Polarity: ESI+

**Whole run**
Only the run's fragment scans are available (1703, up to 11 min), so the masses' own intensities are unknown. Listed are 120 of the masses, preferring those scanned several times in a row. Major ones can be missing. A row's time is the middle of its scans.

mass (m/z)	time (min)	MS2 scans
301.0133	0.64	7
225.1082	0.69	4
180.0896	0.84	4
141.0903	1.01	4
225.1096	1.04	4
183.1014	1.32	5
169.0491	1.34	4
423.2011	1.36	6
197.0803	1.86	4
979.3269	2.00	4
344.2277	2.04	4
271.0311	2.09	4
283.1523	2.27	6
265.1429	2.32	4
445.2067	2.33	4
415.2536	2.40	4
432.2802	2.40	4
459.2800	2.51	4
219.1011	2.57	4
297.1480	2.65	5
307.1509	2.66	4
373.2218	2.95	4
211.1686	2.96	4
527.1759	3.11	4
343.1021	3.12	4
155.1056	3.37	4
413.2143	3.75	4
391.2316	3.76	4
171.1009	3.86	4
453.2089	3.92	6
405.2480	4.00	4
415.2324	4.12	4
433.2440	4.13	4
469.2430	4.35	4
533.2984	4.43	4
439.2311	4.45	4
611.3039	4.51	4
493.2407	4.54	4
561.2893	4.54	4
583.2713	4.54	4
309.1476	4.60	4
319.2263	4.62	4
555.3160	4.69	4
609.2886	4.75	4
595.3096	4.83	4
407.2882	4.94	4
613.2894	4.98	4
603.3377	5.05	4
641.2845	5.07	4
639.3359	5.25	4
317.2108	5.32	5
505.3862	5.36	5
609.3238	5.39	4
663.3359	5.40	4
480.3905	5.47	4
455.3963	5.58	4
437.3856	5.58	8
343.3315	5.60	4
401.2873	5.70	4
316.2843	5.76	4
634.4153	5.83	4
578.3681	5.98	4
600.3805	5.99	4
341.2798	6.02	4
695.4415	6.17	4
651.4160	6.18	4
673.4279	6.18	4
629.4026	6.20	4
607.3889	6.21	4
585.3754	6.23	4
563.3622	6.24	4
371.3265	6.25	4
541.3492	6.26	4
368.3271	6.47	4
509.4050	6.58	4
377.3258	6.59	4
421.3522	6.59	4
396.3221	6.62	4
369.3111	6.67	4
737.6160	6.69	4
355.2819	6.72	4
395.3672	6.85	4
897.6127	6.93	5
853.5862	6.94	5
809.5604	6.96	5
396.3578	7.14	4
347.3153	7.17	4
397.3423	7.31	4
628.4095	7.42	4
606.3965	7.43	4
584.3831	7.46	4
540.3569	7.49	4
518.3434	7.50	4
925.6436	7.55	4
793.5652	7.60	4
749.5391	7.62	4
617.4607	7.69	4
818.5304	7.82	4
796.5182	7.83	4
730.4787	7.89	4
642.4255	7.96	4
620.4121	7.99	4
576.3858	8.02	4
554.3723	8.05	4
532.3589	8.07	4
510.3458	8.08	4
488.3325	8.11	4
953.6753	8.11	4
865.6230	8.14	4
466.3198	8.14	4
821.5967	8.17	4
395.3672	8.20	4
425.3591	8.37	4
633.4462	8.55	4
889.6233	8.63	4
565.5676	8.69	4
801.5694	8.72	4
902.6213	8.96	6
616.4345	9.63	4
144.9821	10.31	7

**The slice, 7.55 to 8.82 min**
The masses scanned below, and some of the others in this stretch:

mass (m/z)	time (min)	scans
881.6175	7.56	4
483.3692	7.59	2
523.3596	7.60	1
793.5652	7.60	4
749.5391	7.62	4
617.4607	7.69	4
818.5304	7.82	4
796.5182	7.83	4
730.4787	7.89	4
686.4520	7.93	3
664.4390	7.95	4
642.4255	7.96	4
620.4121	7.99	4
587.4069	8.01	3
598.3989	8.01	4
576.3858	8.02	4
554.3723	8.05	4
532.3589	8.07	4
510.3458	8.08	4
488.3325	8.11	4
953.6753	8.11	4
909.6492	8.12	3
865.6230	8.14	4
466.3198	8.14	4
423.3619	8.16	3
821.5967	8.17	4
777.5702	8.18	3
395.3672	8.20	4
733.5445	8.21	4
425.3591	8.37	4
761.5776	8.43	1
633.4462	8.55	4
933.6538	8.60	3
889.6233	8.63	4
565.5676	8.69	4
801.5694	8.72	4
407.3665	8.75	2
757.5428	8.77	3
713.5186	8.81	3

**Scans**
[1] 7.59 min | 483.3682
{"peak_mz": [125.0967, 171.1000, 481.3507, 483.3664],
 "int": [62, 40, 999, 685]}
Ion formula probably C28H51O6+. A better scan would help confirm this.

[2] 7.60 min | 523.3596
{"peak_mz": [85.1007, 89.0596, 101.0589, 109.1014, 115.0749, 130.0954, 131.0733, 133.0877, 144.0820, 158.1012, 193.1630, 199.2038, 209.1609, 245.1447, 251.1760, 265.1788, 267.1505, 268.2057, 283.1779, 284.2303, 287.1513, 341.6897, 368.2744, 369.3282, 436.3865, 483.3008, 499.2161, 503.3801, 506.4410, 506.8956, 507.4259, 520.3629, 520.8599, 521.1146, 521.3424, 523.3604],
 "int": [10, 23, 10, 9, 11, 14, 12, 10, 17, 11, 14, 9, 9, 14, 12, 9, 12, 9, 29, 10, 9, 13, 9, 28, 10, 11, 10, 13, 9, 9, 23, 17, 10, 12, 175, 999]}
Ion formula probably C28H52NaO7+. A better scan would help confirm this.

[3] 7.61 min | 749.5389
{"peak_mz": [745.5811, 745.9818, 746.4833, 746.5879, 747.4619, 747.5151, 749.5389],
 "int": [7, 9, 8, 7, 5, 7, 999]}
Ion formula probably C38H78NaO12+. Another ion of the same compound would help confirm this.

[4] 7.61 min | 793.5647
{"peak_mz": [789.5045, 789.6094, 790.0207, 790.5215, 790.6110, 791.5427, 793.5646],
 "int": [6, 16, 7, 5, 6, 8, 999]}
Ion formula probably C40H82NaO13+. Another ion of the same compound would help confirm this.

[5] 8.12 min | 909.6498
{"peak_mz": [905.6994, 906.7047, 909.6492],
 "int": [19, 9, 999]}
Ion formula probably C46H94NaO15+. Another ion of the same compound would help confirm this.

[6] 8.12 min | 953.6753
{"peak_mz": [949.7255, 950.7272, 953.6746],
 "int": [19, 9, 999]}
Ion formula probably C48H98NaO16+. Another ion of the same compound would help confirm this.

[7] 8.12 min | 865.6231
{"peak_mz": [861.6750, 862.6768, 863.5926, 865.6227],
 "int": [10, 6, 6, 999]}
Ion formula probably C44H90NaO14+. Another ion of the same compound would help confirm this.

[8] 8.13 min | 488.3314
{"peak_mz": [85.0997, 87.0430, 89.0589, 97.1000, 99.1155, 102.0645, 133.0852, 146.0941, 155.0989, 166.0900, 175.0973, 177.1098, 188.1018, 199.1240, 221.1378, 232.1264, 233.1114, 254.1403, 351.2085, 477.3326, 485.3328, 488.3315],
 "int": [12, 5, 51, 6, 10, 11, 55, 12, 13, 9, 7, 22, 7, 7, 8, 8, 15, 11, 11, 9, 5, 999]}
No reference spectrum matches. No formula scored well. Small ions: 133.0852 C6H13O3+, 97.1000 C7H13+, 89.0589 C4H9O2+, 87.0430 C4H7O2+. Commonly read as 133.0852 (polyethylene glycol unit), 89.0589 (polyethylene glycol unit), though other structures fit.

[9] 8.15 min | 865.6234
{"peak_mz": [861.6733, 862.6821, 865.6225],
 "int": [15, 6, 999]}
Ion formula probably C44H90NaO14+. Another ion of the same compound would help confirm this.

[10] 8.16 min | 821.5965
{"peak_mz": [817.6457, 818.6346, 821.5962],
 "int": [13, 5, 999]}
Ion formula probably C42H86NaO13+. Another ion of the same compound would help confirm this.

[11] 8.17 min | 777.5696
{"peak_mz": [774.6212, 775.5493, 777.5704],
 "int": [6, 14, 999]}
Ion formula probably C40H82NaO12+. Another ion of the same compound would help confirm this.

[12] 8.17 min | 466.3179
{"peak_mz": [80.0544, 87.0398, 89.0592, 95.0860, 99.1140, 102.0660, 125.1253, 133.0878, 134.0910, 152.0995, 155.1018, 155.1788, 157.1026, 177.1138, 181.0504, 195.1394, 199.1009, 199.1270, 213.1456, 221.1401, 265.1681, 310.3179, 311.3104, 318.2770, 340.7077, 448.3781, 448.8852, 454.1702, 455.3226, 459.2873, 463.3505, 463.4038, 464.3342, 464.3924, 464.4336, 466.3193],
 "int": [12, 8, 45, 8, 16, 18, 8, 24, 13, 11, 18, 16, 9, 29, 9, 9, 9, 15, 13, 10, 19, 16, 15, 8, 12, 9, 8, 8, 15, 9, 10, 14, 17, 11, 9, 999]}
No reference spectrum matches. No formula scored well. Small ions: 155.1788 C11H23+, 89.0592 C4H9O2+. Commonly read as 89.0592 (polyethylene glycol unit), though other structures fit.

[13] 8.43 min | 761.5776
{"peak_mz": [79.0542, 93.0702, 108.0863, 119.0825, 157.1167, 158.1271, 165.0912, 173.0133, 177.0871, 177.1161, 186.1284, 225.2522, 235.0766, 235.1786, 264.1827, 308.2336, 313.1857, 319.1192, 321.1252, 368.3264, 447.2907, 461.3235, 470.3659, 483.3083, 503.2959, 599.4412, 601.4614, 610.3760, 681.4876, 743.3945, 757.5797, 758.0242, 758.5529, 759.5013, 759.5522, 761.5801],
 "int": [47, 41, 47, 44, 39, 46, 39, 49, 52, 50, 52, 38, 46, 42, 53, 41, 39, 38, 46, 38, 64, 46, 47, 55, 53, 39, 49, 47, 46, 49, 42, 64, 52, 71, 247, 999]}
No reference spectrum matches. No formula scored well. Small ions: 93.0702 C7H9+, 79.0542 C6H7+.

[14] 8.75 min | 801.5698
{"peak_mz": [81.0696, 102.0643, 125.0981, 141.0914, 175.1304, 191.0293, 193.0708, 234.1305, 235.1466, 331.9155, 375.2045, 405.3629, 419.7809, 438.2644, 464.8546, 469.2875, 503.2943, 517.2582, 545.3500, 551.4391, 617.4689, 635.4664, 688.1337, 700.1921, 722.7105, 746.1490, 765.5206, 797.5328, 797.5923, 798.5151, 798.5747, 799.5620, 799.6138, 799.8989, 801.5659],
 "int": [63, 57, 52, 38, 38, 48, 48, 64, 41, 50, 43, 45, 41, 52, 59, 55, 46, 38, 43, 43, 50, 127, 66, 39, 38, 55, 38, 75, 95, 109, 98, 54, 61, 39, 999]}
Ion formula probably C42H82NaO12+. A better scan would help confirm this.

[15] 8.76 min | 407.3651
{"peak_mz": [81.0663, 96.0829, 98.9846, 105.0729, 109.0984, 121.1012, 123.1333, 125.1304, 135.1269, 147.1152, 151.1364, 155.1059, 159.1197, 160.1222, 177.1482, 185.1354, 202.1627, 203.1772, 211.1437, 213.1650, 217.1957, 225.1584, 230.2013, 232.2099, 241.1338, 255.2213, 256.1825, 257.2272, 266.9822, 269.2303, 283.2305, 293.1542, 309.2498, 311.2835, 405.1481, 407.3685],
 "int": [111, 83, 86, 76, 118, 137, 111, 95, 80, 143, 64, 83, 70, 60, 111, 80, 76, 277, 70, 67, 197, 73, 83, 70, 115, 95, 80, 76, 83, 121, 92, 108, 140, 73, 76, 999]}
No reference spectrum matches. No formula scored well. Small ions: 155.1059 C9H15O2+, 121.1012 C9H13+.

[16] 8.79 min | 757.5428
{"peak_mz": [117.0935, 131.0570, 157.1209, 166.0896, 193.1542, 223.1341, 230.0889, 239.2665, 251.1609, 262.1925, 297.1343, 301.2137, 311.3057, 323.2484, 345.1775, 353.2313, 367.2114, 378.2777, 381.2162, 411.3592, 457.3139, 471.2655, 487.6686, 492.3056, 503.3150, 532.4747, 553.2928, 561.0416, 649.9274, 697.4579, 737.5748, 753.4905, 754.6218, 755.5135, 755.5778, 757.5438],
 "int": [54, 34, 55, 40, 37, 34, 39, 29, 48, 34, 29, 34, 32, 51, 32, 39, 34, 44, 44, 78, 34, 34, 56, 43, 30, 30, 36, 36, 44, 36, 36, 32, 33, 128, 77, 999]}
Ion formula probably C40H78NaO11+. Another ion of the same compound would help confirm this.

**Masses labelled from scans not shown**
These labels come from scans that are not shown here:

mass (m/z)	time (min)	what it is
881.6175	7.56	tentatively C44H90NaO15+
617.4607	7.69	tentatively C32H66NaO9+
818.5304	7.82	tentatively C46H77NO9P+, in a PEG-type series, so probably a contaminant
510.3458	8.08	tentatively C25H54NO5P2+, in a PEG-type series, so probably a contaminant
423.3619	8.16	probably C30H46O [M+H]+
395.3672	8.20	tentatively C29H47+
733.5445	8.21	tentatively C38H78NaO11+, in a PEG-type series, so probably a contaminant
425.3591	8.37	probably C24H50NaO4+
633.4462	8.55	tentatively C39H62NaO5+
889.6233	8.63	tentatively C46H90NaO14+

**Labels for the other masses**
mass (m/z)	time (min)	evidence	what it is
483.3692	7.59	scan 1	tentatively C28H51O6+
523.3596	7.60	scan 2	tentatively C28H52NaO7+
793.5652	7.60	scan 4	tentatively C40H82NaO13+
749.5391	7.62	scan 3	tentatively C38H78NaO12+
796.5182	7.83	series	probably a PEG-type polymer or detergent, one of a series 44.026 Da apart in neutral mass
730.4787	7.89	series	probably a PEG-type polymer or detergent, one of a series 44.026 Da apart in neutral mass
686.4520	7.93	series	probably a PEG-type polymer or detergent, one of a series 44.026 Da apart in neutral mass
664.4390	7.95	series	probably a PEG-type polymer or detergent, one of a series 44.026 Da apart in neutral mass
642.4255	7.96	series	probably a PEG-type polymer or detergent, one of a series 44.026 Da apart in neutral mass
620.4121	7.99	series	probably a PEG-type polymer or detergent, one of a series 44.026 Da apart in neutral mass
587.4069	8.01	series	probably a PEG-type polymer or detergent, one of a series 44.026 Da apart in neutral mass
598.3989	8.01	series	probably a PEG-type polymer or detergent, one of a series 44.026 Da apart in neutral mass
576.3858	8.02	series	probably a PEG-type polymer or detergent, one of a series 44.026 Da apart in neutral mass
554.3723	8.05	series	probably a PEG-type polymer or detergent, one of a series 44.026 Da apart in neutral mass
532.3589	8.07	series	probably a PEG-type polymer or detergent, one of a series 44.026 Da apart in neutral mass
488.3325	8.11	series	probably a PEG-type polymer or detergent, one of a series 44.026 Da apart in neutral mass
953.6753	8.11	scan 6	tentatively C48H98NaO16+, in a PEG-type series, so probably a contaminant
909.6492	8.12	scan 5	tentatively C46H94NaO15+, in a PEG-type series, so probably a contaminant
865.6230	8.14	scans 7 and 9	tentatively C44H90NaO14+, in a PEG-type series, so probably a contaminant
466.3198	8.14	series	probably a PEG-type polymer or detergent, one of a series 44.026 Da apart in neutral mass
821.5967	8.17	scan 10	tentatively C42H86NaO13+, in a PEG-type series, so probably a contaminant
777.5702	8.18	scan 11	tentatively C40H82NaO12+, in a PEG-type series, so probably a contaminant
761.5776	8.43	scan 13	unknown
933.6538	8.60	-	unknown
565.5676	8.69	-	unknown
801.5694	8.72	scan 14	tentatively C42H82NaO12+
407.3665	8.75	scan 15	unknown
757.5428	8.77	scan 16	tentatively C40H78NaO11+
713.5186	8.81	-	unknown